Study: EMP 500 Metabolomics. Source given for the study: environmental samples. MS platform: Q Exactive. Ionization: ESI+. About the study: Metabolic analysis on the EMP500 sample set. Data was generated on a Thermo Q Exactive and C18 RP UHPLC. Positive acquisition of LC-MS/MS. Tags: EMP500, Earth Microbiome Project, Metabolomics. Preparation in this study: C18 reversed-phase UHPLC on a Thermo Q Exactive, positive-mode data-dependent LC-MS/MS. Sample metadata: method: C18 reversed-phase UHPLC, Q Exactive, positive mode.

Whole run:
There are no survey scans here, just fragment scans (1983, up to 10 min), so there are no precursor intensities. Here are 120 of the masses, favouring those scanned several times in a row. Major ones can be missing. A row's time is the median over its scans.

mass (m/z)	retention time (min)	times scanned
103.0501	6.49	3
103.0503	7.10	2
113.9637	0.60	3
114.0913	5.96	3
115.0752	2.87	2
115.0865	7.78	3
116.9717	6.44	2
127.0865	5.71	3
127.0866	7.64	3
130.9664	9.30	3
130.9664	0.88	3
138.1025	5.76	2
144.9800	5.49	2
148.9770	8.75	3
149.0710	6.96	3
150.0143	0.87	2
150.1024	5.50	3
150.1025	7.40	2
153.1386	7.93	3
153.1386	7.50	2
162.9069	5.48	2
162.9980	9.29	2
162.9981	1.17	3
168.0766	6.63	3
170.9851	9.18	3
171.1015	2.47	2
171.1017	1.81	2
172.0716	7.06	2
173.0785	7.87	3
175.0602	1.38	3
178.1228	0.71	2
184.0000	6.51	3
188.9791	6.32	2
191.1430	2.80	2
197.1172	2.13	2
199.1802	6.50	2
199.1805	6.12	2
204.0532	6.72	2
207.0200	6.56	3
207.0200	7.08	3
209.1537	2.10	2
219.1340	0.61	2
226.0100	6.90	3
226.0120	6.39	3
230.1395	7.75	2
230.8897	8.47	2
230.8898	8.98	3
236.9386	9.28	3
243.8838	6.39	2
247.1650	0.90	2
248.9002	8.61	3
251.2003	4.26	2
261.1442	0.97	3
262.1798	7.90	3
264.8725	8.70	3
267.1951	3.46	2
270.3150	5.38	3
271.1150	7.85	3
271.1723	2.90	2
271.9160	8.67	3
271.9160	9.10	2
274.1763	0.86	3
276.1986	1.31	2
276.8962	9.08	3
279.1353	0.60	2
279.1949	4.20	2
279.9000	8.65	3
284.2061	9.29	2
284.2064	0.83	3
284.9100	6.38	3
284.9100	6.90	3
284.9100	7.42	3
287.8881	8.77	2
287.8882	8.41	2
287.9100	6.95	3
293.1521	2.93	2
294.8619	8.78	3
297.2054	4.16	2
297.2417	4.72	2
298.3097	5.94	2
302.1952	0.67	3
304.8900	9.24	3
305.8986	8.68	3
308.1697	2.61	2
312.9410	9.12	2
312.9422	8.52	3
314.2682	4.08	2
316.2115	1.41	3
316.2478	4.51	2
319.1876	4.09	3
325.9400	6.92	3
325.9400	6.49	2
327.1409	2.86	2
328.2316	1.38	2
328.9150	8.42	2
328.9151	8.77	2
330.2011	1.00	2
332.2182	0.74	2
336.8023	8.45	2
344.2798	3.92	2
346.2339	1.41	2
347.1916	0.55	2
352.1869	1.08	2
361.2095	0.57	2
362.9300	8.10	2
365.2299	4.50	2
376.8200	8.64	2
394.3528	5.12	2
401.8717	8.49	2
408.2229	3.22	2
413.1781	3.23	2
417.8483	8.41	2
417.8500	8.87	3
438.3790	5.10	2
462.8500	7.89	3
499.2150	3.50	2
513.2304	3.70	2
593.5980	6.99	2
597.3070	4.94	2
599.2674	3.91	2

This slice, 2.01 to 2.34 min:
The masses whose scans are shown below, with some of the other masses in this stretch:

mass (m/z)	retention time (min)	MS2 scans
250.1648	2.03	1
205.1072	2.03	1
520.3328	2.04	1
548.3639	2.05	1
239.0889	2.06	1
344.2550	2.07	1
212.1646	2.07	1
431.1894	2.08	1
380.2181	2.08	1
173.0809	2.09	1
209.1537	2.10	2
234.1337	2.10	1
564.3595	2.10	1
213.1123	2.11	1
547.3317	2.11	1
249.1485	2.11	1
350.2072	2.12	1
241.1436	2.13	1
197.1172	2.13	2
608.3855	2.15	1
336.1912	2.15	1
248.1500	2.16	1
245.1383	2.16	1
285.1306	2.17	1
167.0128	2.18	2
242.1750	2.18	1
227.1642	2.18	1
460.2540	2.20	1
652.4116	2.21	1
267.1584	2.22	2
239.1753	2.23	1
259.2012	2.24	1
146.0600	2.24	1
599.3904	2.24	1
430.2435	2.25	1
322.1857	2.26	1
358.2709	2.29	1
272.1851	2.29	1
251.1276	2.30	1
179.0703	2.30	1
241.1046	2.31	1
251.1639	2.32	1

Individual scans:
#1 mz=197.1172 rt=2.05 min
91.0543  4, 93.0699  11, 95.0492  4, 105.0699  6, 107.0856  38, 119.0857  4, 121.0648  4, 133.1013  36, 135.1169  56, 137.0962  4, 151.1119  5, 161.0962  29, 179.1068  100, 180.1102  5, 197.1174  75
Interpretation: [M+H]+, C11H16O3, CC1(C)CC(O)CC2(C)OC(=O)C=C12, Loliolide [level 2]. Compound class: Organoheterocyclic compounds > Benzofurans.
Peaks:
  197.1174 C11H17O3+ (precursor)
  179.1068 C11H15O2+ loss of H2O
  161.0962 C11H13O+ loss of 2 H2O
  151.1119 C10H15O+ loss of CH2O2
  137.0962 C9H13O+ loss of C2H4O2
  135.1169 C10H15+ loss of CH2O3
  133.1013 C10H13+ loss of CH2O2 + H2O
  121.0648 C8H9O+ loss of C3H8O2
  119.0857 C9H11+ loss of C2H6O3
  107.0856 C8H11+ loss of C3H6O3
  105.0699 C8H9+ loss of C3H8O3
  95.0492 C6H7O+
  93.0699 C7H9+
  91.0543 C7H7+

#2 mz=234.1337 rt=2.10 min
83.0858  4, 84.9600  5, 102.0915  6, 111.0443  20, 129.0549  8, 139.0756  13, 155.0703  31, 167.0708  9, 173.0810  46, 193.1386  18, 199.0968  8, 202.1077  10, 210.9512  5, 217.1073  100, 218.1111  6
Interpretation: The ion is C10H20NO5+.
Peaks:
  217.1073 C10H17O5+ loss of NH3
  202.1077 C9H16NO4+ loss of CH4O
  199.0968 C10H15O4+ loss of H2O + NH3
  173.0810 C8H13O4+ loss of C2H7NO
  167.0708 C9H11O3+
  155.0703 C8H11O3+
  139.0756 C8H11O2+
  129.0549 C6H9O3+
  111.0443 C6H7O2+
  83.0858 C6H11+

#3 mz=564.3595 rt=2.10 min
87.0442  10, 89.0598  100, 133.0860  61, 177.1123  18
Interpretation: Neutral formula C24H50O13 ([M+NH4]+); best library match dodecaethylene glycol, SMILES C(COCCOCCOCCOCCO)OCCOCCOCCOCCOCCOCCOCCO. (Organooxygen compounds).
Peaks:
  177.1123 C8H17O4+ (piece *CCOCCOCCOCCO)
  133.0860 C6H13O3+ (piece *CCOCCOCCO)
  89.0598 C4H9O2+ (piece *CCOCCO)
  87.0442 C4H7O2+

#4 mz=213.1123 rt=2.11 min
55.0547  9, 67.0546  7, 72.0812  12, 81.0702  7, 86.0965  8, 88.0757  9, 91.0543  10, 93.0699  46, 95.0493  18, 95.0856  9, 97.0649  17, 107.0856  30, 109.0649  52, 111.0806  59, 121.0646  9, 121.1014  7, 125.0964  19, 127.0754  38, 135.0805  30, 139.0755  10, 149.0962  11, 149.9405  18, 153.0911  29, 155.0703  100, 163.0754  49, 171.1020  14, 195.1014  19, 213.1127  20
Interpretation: The ion is C11H17O4+.
Peaks:
  213.1127 C11H17O4+ (precursor)
  195.1014 C11H15O3+ loss of H2O
  171.1020 C9H15O3+ loss of C2H2O
  163.0754 C10H11O2+
  155.0703 C8H11O3+ loss of C3H6O
  153.0911 C9H13O2+ loss of C2H4O2
  149.0962 C10H13O+ loss of CH2O2 + H2O
  139.0755 C8H11O2+ loss of C3H6O2
  135.0805 C9H11O+ loss of C2H6O3
  127.0754 C7H11O2+ loss of C4H6O2
  125.0964 C8H13O+ loss of C3H4O3
  121.1014 C9H13+ loss of C2H4O4
  121.0646 C8H9O+ loss of C3H8O3
  111.0806 C7H11O+
  109.0649 C7H9O+
  107.0856 C8H11+
  97.0649 C6H9O+
  95.0856 C7H11+
  95.0493 C6H7O+
  93.0699 C7H9+
  91.0543 C7H7+
  81.0702 C6H9+
  67.0546 C5H7+
  55.0547 C4H7+

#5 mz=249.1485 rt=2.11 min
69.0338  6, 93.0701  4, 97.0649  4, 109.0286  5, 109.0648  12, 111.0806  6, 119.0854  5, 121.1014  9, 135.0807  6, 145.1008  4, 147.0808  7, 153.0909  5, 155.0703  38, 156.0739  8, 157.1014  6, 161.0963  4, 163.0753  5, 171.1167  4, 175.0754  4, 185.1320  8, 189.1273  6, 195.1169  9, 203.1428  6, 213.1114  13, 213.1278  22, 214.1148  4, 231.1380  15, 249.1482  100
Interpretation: The ion is C15H21O3+.
Peaks:
  249.1482 C15H21O3+ (precursor)
  231.1380 C15H19O2+ loss of H2O
  213.1278 C15H17O+ loss of 2 H2O
  203.1428 C14H19O+ loss of CH2O2
  195.1169 C15H15+ loss of 3 H2O
  189.1273 C13H17O+ loss of C2H4O2
  185.1320 C14H17+ loss of CH2O2 + H2O
  175.0754 C11H11O2+ loss of C4H10O
  171.1167 C13H15+ loss of C2H6O3
  163.0753 C10H11O2+ loss of C5H10O
  161.0963 C11H13O+ loss of C4H8O2
  157.1014 C12H13+ loss of C3H8O3
  155.0703 C8H11O3+ loss of C7H10
  153.0909 C9H13O2+ loss of C6H8O
  147.0808 C10H11O+
  145.1008 C11H13+
  135.0807 C9H11O+
  121.1014 C9H13+
  119.0854 C9H11+
  111.0806 C7H11O+
  109.0648 C7H9O+
  109.0286 C6H5O2+
  97.0649 C6H9O+
  93.0701 C7H9+
  69.0338 C4H5O+

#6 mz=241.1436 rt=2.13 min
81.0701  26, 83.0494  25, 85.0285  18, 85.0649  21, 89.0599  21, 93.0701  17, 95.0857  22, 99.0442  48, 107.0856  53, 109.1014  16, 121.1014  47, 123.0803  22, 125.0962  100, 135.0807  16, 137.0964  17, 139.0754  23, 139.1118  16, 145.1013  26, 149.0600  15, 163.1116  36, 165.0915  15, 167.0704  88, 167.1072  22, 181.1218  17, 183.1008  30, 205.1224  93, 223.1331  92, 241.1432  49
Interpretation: Ion C13H21O4+, likely [M+H]+ of C13H20O4; structure open.
Peaks:
  241.1432 C13H21O4+ (precursor)
  223.1331 C13H19O3+ loss of H2O
  205.1224 C13H17O2+ loss of 2 H2O
  183.1008 C10H15O3+ loss of C3H6O
  181.1218 C11H17O2+ loss of C2H4O2
  167.1072 C10H15O2+ loss of C3H6O2
  167.0704 C9H11O3+ loss of C4H10O
  165.0915 C10H13O2+ loss of C3H8O2
  163.1116 C11H15O+ loss of C2H6O3
  145.1013 C11H13+
  139.1118 C9H15O+
  139.0754 C8H11O2+
  137.0964 C9H13O+
  135.0807 C9H11O+
  125.0962 C8H13O+
  123.0803 C8H11O+
  121.1014 C9H13+
  109.1014 C8H13+
  107.0856 C8H11+
  99.0442 C5H7O2+
  95.0857 C7H11+
  93.0701 C7H9+
  89.0599 C4H9O2+
  85.0649 C5H9O+
  85.0285 C4H5O2+
  83.0494 C5H7O+
  81.0701 C6H9+

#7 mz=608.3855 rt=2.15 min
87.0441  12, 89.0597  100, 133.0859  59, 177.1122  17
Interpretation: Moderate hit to HO-PEG13-OH, OCCOCCOCCOCCOCCOCCOCCOCCOCCOCCOCCOCCOCCO; C26H54O14 as [M+NH4]+. The formula is firmer than the structure.
Peaks:
  177.1122 C8H17O4+
  133.0859 C6H13O3+
  89.0597 C4H9O2+
  87.0441 C4H7O2+

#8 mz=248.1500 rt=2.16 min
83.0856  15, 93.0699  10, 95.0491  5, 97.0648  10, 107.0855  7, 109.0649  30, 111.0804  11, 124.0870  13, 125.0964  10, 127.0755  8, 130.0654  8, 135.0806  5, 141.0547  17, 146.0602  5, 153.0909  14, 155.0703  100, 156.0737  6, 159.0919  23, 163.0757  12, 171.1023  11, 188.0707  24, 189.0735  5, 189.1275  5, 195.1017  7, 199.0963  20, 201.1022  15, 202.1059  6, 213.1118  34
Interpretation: Ion C11H22NO5+, likely [M+NH4]+ of C11H18O5; structure open.
Peaks:
  213.1118 C11H17O4+ loss of H2O + NH3
  199.0963 C10H15O4+
  195.1017 C11H15O3+ loss of 2 H2O + NH3
  171.1023 C9H15O3+ loss of C2H7NO2
  163.0757 C10H11O2+
  155.0703 C8H11O3+
  153.0909 C9H13O2+
  135.0806 C9H11O+
  127.0755 C7H11O2+
  125.0964 C8H13O+
  111.0804 C7H11O+
  109.0649 C7H9O+
  107.0855 C8H11+
  97.0648 C6H9O+
  95.0491 C6H7O+
  93.0699 C7H9+
  83.0856 C6H11+

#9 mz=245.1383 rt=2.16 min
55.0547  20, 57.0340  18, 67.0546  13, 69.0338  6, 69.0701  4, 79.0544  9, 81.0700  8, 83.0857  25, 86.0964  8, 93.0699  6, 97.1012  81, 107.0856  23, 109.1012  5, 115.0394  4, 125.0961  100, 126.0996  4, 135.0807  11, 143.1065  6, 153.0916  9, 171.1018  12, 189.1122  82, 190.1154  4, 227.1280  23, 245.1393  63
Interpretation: The ion is C12H21O5+.
Peaks:
  245.1393 C12H21O5+ (precursor)
  227.1280 C12H19O4+ loss of H2O
  189.1122 C9H17O4+ loss of C3H4O
  171.1018 C9H15O3+ loss of C3H6O2
  153.0916 C9H13O2+ loss of C3H8O3
  143.1065 C8H15O2+
  135.0807 C9H11O+
  125.0961 C8H13O+
  115.0394 C5H7O3+
  109.1012 C8H13+
  107.0856 C8H11+
  97.1012 C7H13+
  93.0699 C7H9+
  83.0857 C6H11+
  81.0700 C6H9+
  79.0544 C6H7+
  69.0701 C5H9+
  69.0338 C4H5O+
  67.0546 C5H7+
  57.0340 C3H5O+
  55.0547 C4H7+

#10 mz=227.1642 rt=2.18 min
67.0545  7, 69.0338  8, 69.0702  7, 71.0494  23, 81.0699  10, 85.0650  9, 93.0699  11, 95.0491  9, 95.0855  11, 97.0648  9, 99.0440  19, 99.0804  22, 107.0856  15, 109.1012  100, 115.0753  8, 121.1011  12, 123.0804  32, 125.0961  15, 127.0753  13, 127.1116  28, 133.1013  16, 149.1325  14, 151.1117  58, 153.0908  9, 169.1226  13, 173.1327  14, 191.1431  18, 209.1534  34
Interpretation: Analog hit: 7-methylidene-10-oxo-4-propan-2-ylundec-5-enoic acid | C=C(C=CC(CCC(=O)O)C(C)C)CCC(C)=O | [M+H]+ | delta -26.0157 | -C2H2. So [M+H]+ of C13H22O3. The scaffold is a hypothesis.
Peaks:
  209.1534 C13H21O2+ loss of H2O
  191.1431 C13H19O+ loss of 2 H2O
  173.1327 C13H17+ loss of 3 H2O
  169.1226 C10H17O2+ loss of C3H6O
  153.0908 C9H13O2+ loss of C4H10O
  151.1117 C10H15O+ loss of C3H8O2
  149.1325 C11H17+ loss of C2H6O3
  133.1013 C10H13+
  127.1116 C8H15O+
  127.0753 C7H11O2+
  123.0804 C8H11O+
  121.1011 C9H13+
  115.0753 C6H11O2+
  109.1012 C8H13+
  107.0856 C8H11+
  99.0440 C5H7O2+
  97.0648 C6H9O+
  95.0855 C7H11+
  95.0491 C6H7O+
  93.0699 C7H9+
  85.0650 C5H9O+
  81.0699 C6H9+
  71.0494 C4H7O+
  69.0702 C5H9+
  67.0545 C5H7+

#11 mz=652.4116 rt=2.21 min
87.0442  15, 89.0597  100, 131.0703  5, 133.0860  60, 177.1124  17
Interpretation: Level 3: C28H58O15 | [M+NH4]+ | HO-PEG14-OH or isomer | OCCOCCOCCOCCOCCOCCOCCOCCOCCOCCOCCOCCOCCOCCO.
Peaks:
  177.1124 C8H17O4+
  133.0860 C6H13O3+
  131.0703 C6H11O3+
  89.0597 C4H9O2+
  87.0442 C4H7O2+

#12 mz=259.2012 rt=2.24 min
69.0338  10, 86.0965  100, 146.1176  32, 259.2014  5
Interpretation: Ion C13H27N2O3+, likely [M+H]+ of C13H26N2O3; structure open. Class: Carboxylic acids and derivatives.
Peaks:
  259.2014 C13H27N2O3+ (precursor)
  146.1176 C7H16NO2+
  86.0965 C5H12N+
  69.0338 C4H5O+

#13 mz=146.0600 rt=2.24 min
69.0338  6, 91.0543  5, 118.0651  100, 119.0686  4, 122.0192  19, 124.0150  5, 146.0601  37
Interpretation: The ion is C9H8NO+.
Peaks:
  146.0601 C9H8NO+ (precursor)
  118.0651 C8H8N+ loss of CO
  91.0543 C7H7+ loss of C2HNO
  69.0338 C4H5O+ loss of C5H3N

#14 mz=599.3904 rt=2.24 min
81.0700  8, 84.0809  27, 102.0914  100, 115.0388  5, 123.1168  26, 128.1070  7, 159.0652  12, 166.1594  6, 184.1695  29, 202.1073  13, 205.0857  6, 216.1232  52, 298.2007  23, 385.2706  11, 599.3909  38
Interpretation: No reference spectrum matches. Tentative formulas, best first: C31H55N2O9+, score 0.30. By mass alone: 166.1594 C11H20N+, 123.1168 C9H15+, 84.0809 C5H10N+, 81.0700 C6H9+. Often a marker: 84.0809 (lysine or pipecolate immonium); isomers are possible.

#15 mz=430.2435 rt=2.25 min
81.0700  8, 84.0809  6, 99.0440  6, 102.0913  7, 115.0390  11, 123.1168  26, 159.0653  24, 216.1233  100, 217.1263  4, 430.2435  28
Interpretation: [M+H]+ of C21H35NO8, probably COC(=O)CCC(=O)OCCN1C(C)(C)CC(OC(=O)CCC(=O)OC)CC1(C)C. Class: Carboxylic acids and derivatives.
Peaks:
  430.2435 C21H36NO8+ (precursor)
  216.1233 C10H18NO4+
  159.0653 C7H11O4+ (piece *CCOC(=O)CCC(=O)OC)
  123.1168 C9H15+
  115.0390 C5H7O3+ (piece *C(=O)CCC(=O)OC)
  102.0913 C5H12NO+
  99.0440 C5H7O2+
  84.0809 C5H10N+ tetrahydropyridinium (piperidine type)
  81.0700 C6H9+
Ranked candidates for C21H35NO8 [M+H]+:
  0.78 COC(=O)CCC(=O)OCCN1C(C)(C)CC(OC(=O)CCC(=O)OC)CC1(C)C
  0.22 other

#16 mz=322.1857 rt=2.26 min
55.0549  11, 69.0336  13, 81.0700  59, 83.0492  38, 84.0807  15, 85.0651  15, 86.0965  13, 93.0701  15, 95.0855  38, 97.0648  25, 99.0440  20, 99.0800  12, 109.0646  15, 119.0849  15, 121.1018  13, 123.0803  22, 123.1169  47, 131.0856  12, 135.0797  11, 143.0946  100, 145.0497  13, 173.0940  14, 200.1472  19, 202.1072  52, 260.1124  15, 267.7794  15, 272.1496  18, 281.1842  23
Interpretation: The ion is C14H28NO7+. This scan alone may not settle the call.
Peaks:
  272.1496 C13H22NO5+
  260.1124 C11H18NO6+
  202.1072 C9H16NO4+
  145.0497 C6H9O4+
  135.0797 C9H11O+
  131.0856 C10H11+
  123.1169 C9H15+
  123.0803 C8H11O+
  121.1018 C9H13+
  119.0849 C9H11+
  109.0646 C7H9O+
  99.0800 C6H11O+
  99.0440 C5H7O2+
  97.0648 C6H9O+
  95.0855 C7H11+
  93.0701 C7H9+
  85.0651 C5H9O+
  83.0492 C5H7O+
  81.0700 C6H9+
  69.0336 C4H5O+
  55.0549 C4H7+

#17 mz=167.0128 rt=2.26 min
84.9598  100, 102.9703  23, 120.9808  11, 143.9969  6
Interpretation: Likely inorganic or metal-containing ion.

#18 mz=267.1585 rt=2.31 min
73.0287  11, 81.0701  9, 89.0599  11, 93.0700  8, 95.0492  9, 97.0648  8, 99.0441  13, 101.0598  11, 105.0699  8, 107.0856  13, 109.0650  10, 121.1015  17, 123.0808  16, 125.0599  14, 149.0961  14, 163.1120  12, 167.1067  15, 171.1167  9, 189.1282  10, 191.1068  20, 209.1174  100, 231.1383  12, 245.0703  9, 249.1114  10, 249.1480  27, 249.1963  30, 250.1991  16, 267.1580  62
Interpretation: Ion C15H23O4+, likely [M+H]+ of C15H22O4; structure open.
Peaks:
  267.1580 C15H23O4+ (precursor)
  249.1480 C15H21O3+ loss of H2O
  231.1383 C15H19O2+ loss of 2 H2O
  209.1174 C12H17O3+ loss of C3H6O
  191.1068 C12H15O2+ loss of C3H8O2
  189.1282 C13H17O+ loss of C2H6O3
  171.1167 C13H15+
  167.1067 C10H15O2+
  163.1120 C11H15O+
  149.0961 C10H13O+
  125.0599 C7H9O2+
  123.0808 C8H11O+
  121.1015 C9H13+
  109.0650 C7H9O+
  107.0856 C8H11+
  105.0699 C8H9+
  101.0598 C5H9O2+
  99.0441 C5H7O2+
  97.0648 C6H9O+
  95.0492 C6H7O+
  93.0700 C7H9+
  81.0701 C6H9+
  73.0287 C3H5O2+

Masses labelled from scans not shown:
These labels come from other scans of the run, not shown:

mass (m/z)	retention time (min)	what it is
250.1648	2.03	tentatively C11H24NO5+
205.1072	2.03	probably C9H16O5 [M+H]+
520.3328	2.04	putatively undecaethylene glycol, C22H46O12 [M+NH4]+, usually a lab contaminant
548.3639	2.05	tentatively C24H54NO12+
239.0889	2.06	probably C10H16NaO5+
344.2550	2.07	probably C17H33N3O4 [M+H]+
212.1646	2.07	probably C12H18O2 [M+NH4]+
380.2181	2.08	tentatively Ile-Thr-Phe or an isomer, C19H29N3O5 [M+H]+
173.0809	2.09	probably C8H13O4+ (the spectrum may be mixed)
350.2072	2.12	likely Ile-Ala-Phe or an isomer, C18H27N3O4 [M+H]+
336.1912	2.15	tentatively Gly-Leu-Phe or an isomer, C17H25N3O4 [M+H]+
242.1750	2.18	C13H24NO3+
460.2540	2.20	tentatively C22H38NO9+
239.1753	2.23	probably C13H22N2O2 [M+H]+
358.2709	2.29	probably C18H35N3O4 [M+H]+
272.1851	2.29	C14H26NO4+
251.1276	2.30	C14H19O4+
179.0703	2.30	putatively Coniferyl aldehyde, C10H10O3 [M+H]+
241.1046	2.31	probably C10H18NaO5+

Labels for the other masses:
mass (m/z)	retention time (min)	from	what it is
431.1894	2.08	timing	probably [2M+Na]+ of the molecule that gives 205.1072 (C9H16O5)
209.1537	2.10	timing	probably [M+H-H2O]+ of the molecule that gives 227.1642 (C13H22O3)
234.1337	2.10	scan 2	C10H20NO5+
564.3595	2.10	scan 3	putatively dodecaethylene glycol, C24H50O13 [M+NH4]+, usually a lab contaminant
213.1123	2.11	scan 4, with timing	probably [M+H-H2O]+ of the molecule that gives 248.1500 (C11H18O5)
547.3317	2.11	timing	probably [M+H]+ of the molecule that gives 564.3595 (putatively dodecaethylene glycol), usually a lab contaminant
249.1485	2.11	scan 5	C15H21O3+
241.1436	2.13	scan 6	probably C13H20O4 [M+H]+
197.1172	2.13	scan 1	putatively Loliolide, C11H16O3 [M+H]+
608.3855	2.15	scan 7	tentatively HO-PEG13-OH or an isomer, C26H54O14 [M+NH4]+, usually a lab contaminant
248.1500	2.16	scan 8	probably C11H18O5 [M+NH4]+
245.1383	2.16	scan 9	C12H21O5+
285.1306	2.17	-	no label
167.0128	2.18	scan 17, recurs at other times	probably an inorganic or metal-containing ion (perhaps background, or a peak's tail)
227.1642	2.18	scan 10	probably C13H22O3 [M+H]+
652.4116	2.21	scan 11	tentatively HO-PEG14-OH or an isomer, C28H58O15 [M+NH4]+, usually a lab contaminant
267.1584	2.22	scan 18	probably C15H22O4 [M+H]+
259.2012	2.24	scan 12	probably C13H26N2O3 [M+H]+
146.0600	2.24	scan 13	C9H8NO+
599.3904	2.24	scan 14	no label
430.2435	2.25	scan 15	likely COC(=O)CCC(=O)OCCN1C(C)(C)CC(OC(=O)CCC(=O)OC)CC1(C)C, C21H35NO8 [M+H]+, usually a lab contaminant
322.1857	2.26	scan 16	probably C14H28NO7+
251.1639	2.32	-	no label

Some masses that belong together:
- At 2.03 min, 2 masses probably come from one molecule, C9H16O5: 205.1072 [M+H]+ and 431.1894 [2M+Na]+.
- At 2.10 min, 2 masses probably come from one molecule, putatively dodecaethylene glycol (C24H50O13), usually a lab contaminant: 564.3595 [M+NH4]+ and 547.3317 [M+H]+.
- At 2.16 min, 2 masses probably come from one molecule, C11H18O5: 248.1500 [M+NH4]+ and 213.1123 [M+H-H2O]+.
- At 2.18 min, 2 masses probably come from one molecule, C13H22O3: 227.1642 [M+H]+ and 209.1537 [M+H-H2O]+.